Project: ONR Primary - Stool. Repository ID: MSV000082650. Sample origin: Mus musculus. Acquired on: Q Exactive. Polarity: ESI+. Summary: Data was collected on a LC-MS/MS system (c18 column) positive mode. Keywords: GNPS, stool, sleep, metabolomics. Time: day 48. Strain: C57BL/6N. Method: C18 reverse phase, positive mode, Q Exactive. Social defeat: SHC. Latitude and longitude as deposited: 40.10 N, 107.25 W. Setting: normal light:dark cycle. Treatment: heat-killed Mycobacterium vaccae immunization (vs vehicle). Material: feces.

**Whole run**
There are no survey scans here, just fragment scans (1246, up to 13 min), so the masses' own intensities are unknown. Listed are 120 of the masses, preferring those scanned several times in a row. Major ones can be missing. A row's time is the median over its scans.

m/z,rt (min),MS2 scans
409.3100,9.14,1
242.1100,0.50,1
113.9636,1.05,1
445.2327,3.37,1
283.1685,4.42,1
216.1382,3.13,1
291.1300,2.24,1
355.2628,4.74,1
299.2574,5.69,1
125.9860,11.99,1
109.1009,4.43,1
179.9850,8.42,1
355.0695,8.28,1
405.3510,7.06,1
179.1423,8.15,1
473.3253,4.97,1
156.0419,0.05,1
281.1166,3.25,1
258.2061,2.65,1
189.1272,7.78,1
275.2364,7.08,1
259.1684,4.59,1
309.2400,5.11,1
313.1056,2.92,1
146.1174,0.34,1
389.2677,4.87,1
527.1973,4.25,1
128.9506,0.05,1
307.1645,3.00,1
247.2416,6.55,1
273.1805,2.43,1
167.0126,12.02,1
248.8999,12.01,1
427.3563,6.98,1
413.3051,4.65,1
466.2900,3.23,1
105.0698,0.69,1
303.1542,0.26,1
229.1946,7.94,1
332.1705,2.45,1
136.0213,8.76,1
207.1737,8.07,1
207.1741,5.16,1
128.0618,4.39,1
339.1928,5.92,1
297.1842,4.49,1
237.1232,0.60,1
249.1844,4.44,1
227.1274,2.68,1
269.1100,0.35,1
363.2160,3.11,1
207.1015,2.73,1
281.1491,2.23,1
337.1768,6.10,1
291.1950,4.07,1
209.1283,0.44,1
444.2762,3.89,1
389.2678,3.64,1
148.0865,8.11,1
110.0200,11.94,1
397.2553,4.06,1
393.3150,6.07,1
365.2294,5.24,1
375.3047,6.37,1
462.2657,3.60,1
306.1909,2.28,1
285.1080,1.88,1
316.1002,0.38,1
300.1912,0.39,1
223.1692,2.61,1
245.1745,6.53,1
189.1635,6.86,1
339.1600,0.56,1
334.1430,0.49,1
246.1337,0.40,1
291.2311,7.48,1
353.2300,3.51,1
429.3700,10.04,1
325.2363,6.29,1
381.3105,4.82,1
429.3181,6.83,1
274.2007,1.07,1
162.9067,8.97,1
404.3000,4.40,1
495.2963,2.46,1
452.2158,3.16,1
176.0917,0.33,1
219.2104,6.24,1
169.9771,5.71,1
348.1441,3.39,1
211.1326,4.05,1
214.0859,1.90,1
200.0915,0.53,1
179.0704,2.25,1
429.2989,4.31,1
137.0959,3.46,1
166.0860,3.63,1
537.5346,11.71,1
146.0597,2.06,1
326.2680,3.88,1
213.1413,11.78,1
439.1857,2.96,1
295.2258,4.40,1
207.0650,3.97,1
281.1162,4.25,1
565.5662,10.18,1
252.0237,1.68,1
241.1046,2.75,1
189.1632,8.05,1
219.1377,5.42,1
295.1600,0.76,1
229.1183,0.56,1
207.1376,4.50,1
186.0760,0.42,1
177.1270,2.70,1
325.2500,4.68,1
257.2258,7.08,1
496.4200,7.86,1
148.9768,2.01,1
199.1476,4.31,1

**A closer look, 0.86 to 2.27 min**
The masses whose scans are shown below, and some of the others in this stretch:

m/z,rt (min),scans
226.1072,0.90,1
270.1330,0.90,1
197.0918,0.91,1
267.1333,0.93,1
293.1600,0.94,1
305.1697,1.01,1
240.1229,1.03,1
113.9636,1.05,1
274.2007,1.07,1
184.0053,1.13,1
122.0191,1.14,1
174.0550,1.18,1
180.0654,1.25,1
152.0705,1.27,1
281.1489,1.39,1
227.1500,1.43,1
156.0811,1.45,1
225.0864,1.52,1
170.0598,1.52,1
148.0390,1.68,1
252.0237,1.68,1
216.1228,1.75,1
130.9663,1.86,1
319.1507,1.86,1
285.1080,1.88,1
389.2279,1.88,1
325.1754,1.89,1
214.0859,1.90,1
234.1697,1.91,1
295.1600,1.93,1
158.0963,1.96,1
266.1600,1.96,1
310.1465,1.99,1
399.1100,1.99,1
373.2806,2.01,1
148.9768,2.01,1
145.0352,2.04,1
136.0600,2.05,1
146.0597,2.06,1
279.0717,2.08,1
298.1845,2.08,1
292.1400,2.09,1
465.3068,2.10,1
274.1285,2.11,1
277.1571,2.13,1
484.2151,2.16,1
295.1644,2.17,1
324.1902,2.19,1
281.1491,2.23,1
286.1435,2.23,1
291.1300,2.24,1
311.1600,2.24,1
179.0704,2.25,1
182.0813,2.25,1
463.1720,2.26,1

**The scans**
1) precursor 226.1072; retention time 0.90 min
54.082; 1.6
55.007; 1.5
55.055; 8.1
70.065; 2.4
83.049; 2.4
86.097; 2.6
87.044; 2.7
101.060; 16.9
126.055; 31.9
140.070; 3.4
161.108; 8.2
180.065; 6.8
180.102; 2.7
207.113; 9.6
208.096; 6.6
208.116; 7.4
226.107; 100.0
Likely formula C11H15NO4 ([M+H]+, ion C11H16NO4+). (p = 0.77).
Fragment ions:
- 55.055 C4H7+
- 70.065 C4H8N+
- 83.049 C5H7O+
- 86.097 C5H12N+
- 87.044 C4H7O2+
- 101.060 C5H9O2+
- 126.055 C6H8NO2+
- 140.070 C7H10NO2+ (C4H6O2 lost)
- 180.065 C9H10NO3+ (C2H6O lost)
- 180.102 C10H14NO2+ (CH2O2 lost)
- 208.096 C11H14NO3+ (H2O lost)
- 226.107 precursor
Structure candidates for C11H15NO4 [M+H]+, most likely first:
- 5-(3-hydroxy-2-methyl-4-oxo-1-pyridinyl)pentanoic acid, Cc1c(O)c(=O)ccn1CCCCC(=O)O 0.17
- other 0.83

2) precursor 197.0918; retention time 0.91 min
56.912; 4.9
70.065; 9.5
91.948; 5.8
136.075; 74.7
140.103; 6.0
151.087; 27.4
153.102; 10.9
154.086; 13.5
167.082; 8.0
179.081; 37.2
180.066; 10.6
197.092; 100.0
Ion formula C9H13N2O3+; adduct and structure open. (p = 1.00).
Fragment ions:
- 70.065 C4H8N+
- 136.075 C8H10NO+ (CH3NO2 lost)
- 151.087 C8H11N2O+ (CH2O2 lost)
- 153.102 C8H13N2O+ (CO2 lost)
- 154.086 C8H12NO2+ (HNCO lost)
- 167.082 C8H11N2O2+ (CH2O lost)
- 179.081 C9H11N2O2+ (H2O lost)
- 180.066 C9H10NO3+ (NH3 lost)
- 197.092 precursor

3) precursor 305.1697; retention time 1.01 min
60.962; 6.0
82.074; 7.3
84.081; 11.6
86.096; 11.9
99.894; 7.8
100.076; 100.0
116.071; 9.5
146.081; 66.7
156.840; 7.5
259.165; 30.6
Likely formula C13H24N2O6 ([M+H]+, ion C13H25N2O6+). (p = 0.97). Class: Carboxylic acids and derivatives.
Fragment ions:
- 84.081 C5H10N+
- 86.096 C5H12N+
- 100.076 C5H10NO+
- 116.071 C5H10NO2+
- 146.081 C6H12NO3+
- 259.165 C12H23N2O4+ (CH2O2 lost)
Structure candidates for C13H24N2O6 [M+H]+, most likely first:
- CCC(C)C(NC(=O)C(NC(C)C(=O)O)C(C)O)C(=O)O (in silico) 0.05
- CCC(C)C(NC(=O)C(C)NC(C(=O)O)C(C)O)C(=O)O (in silico) 0.05
- other 0.90

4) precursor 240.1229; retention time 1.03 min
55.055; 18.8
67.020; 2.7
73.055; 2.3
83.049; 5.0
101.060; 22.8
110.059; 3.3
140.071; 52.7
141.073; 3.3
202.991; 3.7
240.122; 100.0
Ion formula C12H18NO4+; adduct and structure open. (p = 0.99).
Fragment ions:
- 55.055 C4H7+
- 83.049 C5H7O+
- 101.060 C5H9O2+
- 110.059 C6H8NO+
- 140.071 C7H10NO2+
- 240.122 precursor
Structure candidates for C12H17NO4 [M+H]+, most likely first:
- CCc1c(O)c(=O)ccn1CCCCC(=O)O (in silico) 0.17
- other 0.83

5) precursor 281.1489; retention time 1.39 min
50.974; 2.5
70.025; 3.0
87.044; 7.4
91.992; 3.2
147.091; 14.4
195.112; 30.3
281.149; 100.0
Likely formula C14H20N2O4 ([M+H]+, ion C14H21N2O4+). (p = 0.76).
Fragment ions:
- 87.044 C4H7O2+
- 147.091 C9H11N2+
- 195.112 C10H15N2O2+ (C4H6O2 lost)
- 281.149 precursor
Structure candidates for C14H20N2O4 [M+H]+, most likely first:
- COC(=O)CCn1cc2c(n1)C(C)(C)CC(C(=O)O)C2 0.07
- COC(=O)CCn1nc2c(c1C)CC1(CC2)OCCO1 0.03
- other 0.90

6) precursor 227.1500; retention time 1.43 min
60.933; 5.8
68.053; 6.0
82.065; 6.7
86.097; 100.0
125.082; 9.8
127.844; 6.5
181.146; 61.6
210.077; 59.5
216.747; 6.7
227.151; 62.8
Likely formula C10H18N4O2 ([M+H]+, ion C10H19N4O2+). (p = 0.98). Class: Carboxylic acids and derivatives.
Fragment ions:
- 82.065 C5H8N+
- 86.097 C5H12N+
- 125.082 C5H9N4+
- 181.146 C9H17N4+ (CH2O2 lost)
- 227.151 precursor
Structure candidates for C10H18N4O2 [M+H]+, most likely first:
- CC(C)CC(NCc1cn(C)nn1)C(=O)O 0.32
- CC(C)CC(NCc1ncnn1C)C(=O)O 0.03
- other 0.65

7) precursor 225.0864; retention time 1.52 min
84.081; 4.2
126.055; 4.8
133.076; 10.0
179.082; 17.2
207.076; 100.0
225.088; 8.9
Likely formula C10H12N2O4 ([M+H]+, ion C10H13N2O4+). (p = 0.97).
Fragment ions:
- 84.081 C5H10N+
- 126.055 C6H8NO2+ (C4H5NO2 lost)
- 133.076 C8H9N2+ (C2H4O4 lost)
- 179.082 C9H11N2O2+ (CH2O2 lost)
- 207.076 C10H11N2O3+ (H2O lost)
- 225.088 precursor
Structure candidates for C10H12N2O4 [M+H]+, most likely first:
- 3-[5-(2-carboxyethyl)pyrazin-2-yl]propanoic acid, O=C(O)CCc1cnc(CCC(=O)O)cn1 0.28
- other 0.72

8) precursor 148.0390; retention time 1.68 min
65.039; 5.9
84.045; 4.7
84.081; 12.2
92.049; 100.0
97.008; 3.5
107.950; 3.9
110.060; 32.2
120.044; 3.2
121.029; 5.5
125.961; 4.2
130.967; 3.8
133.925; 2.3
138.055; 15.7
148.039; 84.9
Ion formula C8H6NO2+; adduct and structure open. (p = 1.00).
Fragment ions:
- 65.039 C5H5+ (C3HNO2 lost)
- 92.049 C6H6N+ (C2O2 lost)
- 121.029 C7H5O2+ (HCN lost)
- 148.039 precursor

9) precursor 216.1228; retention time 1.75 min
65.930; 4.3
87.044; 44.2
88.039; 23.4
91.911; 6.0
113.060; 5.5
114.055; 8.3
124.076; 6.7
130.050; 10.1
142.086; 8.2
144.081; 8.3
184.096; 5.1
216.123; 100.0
Ion formula C10H18NO4+; adduct and structure open. (p = 0.97). Class: Carboxylic acids and derivatives.
Fragment ions:
- 87.044 C4H7O2+
- 88.039 C3H6NO2+
- 113.060 C6H9O2+
- 114.055 C5H8NO2+
- 124.076 C7H10NO+ (C3H8O3 lost)
- 130.050 C5H8NO3+ (C5H10O lost)
- 142.086 C7H12NO2+ (C3H6O2 lost)
- 144.081 C10H10N+
- 184.096 C9H14NO3+ (CH4O lost)
- 216.123 precursor

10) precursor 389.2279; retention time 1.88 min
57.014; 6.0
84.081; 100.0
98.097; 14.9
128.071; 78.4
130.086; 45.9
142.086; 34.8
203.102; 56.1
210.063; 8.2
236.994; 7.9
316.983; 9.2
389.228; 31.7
Likely formula C18H32N2O7 ([M+H]+, ion C18H33N2O7+). (p = 0.92). Class: Carboxylic acids and derivatives.
Fragment ions:
- 84.081 C5H10N+
- 98.097 C6H12N+
- 128.071 C6H10NO2+
- 130.086 C6H12NO2+
- 142.086 C7H12NO2+
- 203.102 C8H15N2O4+
- 389.228 precursor

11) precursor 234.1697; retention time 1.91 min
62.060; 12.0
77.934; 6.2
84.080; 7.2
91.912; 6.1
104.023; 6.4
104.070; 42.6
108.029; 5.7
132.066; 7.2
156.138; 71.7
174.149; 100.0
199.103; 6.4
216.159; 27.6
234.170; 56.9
Likely formula C11H23NO4 ([M+H]+, ion C11H24NO4+). (p = 0.95).
Fragment ions:
- 62.060 C2H8NO+
- 84.080 C5H10N+
- 104.070 C4H10NO2+
- 108.029 C2H6NO4+
- 132.066 C5H10NO3+
- 156.138 C9H18NO+ (C2H6O3 lost)
- 174.149 C9H20NO2+ (C2H4O2 lost)
- 216.159 C11H22NO3+ (H2O lost)
- 234.170 precursor
Structure candidates for C11H23NO4 [M+H]+, most likely first:
- CCCCCC(O)C(CC(=O)O)NCCO (in silico) 0.10
- other 0.90

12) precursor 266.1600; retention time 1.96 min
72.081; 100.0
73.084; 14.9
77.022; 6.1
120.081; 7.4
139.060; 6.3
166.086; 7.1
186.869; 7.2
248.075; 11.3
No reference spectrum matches. Ranked ion formulas (unconfirmed): C11H24NO6+, score 0.25. Fragments with one fitting formula: 72.081 C4H10N+.

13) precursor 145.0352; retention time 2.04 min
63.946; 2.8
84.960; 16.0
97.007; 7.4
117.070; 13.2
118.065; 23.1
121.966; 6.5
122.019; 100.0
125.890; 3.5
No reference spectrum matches. Formula: undetermined.

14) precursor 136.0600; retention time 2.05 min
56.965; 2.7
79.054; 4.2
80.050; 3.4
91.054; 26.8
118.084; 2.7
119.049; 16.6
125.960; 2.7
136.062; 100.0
Tentative composition C5H6N5+.

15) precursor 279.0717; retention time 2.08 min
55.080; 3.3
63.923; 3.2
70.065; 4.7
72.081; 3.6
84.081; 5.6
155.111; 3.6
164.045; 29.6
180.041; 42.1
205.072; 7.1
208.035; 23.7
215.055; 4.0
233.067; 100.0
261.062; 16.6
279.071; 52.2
Likely formula C11H10N4O5 ([M+H]+, ion C11H11N4O5+). (p = 0.82). Class: Carboxylic acids and derivatives.
Fragment ions:
- 164.045 C7H6N3O2+
- 180.041 C7H6N3O3+ (C4H5NO2 lost)
- 205.072 C9H9N4O2+ (C2H2O3 lost)
- 208.035 C8H6N3O4+ (C3H5NO lost)
- 233.067 C10H9N4O3+ (CH2O2 lost)
- 261.062 C11H9N4O4+ (H2O lost)
- 279.071 precursor
Structure candidates for C11H10N4O5 [M+H]+, most likely first:
- CC(NC(=O)c1ccc2c(=O)[nH]c(=O)[nH]c2n1)C(=O)O (in silico) 0.13
- other 0.87

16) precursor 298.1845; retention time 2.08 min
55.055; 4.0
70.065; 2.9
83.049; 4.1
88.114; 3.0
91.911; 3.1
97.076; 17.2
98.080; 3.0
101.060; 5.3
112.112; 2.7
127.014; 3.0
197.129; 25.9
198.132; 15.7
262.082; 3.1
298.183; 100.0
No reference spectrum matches. Formula: undetermined. Fragments with one fitting formula: 112.112 C7H14N+, 101.060 C5H9O2+, 97.076 C5H9N2+, 83.049 C5H7O+, 70.065 C4H8N+, 55.055 C4H7+.

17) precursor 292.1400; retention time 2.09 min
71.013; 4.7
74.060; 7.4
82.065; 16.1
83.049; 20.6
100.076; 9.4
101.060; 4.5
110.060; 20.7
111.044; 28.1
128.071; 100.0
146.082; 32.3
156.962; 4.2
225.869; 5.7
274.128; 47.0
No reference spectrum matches. Formula: undetermined. Mass differences fit C6H10O4 to 146.082. Fragments with one fitting formula: 146.082 C6H12NO3+, 128.071 C6H10NO2+, 111.044 C6H7O2+, 110.060 C6H8NO+, 100.076 C5H10NO+, 83.049 C5H7O+, 82.065 C5H8N+, 74.060 C3H8NO+.

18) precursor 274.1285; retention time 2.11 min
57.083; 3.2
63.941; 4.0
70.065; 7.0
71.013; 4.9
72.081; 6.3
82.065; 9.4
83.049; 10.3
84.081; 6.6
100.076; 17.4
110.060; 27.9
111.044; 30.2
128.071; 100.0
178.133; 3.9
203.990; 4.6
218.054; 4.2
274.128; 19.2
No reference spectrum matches. Ranked ion formulas (unconfirmed): C12H20NO6+, score 0.59. If C12H20NO6+: fragments: 128.071 C6H10NO2+, 111.044 C6H7O2+, 110.060 C6H8NO+, 100.076 C5H10NO+, 84.081 C5H10N+, 83.049 C5H7O+, 82.065 C5H8N+, 72.081 C4H10N+, 71.013 C3H3O2+, 70.065 C4H8N+. Mass differences fit C6H10O4 to 128.071.

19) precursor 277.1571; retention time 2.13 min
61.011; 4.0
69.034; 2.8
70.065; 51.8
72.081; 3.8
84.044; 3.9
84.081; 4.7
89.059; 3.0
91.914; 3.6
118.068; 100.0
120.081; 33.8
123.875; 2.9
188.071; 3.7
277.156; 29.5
Likely formula C12H24N2O3S ([M+H]+, ion C12H25N2O3S+). (p = 0.98). Class: Carboxylic acids and derivatives.
Fragment ions:
- 70.065 C4H8N+
- 84.081 C5H10N+
- 118.068 C5H12NS+
- 120.081 C8H10N+
- 277.156 precursor

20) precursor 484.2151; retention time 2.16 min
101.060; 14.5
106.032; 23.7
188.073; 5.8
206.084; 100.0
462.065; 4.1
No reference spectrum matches. Ranked ion formulas (unconfirmed): C27H34NO5S+, score 0.20. Fragments with one fitting formula: 101.060 C5H9O2+.

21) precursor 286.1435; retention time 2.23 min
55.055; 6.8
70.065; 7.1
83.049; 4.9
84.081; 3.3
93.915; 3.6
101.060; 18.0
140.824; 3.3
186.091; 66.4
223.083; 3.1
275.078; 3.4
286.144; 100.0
Ion formula C17H20NO3+; adduct and structure open. (p = 1.00).
Fragment ions:
- 55.055 C4H7+
- 70.065 C4H8N+
- 83.049 C5H7O+
- 84.081 C5H10N+
- 101.060 C5H9O2+
- 186.091 C12H12NO+
- 286.144 precursor

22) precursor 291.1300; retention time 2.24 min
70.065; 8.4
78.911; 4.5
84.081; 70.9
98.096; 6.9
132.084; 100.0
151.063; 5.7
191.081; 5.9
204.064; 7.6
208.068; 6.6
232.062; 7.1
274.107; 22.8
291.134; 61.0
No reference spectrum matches. Formula: undetermined. Fragments with one fitting formula: 98.096 C6H12N+, 84.081 C5H10N+, 70.065 C4H8N+.

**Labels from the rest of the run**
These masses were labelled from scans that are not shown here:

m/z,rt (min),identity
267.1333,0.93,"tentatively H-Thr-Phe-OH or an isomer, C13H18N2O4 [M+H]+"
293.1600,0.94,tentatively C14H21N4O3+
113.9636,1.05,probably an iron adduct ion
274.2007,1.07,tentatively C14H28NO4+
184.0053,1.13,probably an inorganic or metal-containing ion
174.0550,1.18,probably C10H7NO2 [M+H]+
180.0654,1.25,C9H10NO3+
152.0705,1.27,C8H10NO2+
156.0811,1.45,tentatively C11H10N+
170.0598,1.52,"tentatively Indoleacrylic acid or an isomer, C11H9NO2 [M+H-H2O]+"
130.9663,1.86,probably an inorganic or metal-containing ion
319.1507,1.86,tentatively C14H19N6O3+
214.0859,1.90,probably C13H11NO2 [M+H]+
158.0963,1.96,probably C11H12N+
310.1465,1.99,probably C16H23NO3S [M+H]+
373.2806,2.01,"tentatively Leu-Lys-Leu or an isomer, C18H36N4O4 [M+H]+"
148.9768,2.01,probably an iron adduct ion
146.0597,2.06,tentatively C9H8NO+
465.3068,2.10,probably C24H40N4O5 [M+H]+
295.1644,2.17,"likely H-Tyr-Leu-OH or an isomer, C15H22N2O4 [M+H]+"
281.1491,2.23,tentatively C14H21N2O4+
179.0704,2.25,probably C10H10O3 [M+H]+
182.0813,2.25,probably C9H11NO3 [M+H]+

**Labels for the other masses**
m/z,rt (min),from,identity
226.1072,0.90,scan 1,probably C11H15NO4 [M+H]+
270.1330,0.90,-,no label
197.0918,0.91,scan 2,C9H13N2O3+
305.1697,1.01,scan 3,probably C13H24N2O6 [M+H]+
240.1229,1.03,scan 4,C12H18NO4+
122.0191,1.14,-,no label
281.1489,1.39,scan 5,probably C14H20N2O4 [M+H]+
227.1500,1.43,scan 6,probably C10H18N4O2 [M+H]+
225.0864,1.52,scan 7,probably C10H12N2O4 [M+H]+
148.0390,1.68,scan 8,C8H6NO2+
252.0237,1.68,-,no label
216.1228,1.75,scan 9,C10H18NO4+
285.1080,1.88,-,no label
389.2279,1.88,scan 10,probably C18H32N2O7 [M+H]+
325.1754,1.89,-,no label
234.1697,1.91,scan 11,probably C11H23NO4 [M+H]+
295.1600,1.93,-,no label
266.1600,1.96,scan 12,no label
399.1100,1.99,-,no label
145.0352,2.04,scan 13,no label
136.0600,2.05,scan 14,tentatively C5H6N5+
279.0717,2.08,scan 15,probably C11H10N4O5 [M+H]+
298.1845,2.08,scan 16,no label
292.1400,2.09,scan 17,no label
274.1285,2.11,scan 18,no label
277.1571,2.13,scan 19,probably C12H24N2O3S [M+H]+
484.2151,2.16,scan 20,no label
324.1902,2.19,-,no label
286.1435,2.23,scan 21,C17H20NO3+
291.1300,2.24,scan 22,no label
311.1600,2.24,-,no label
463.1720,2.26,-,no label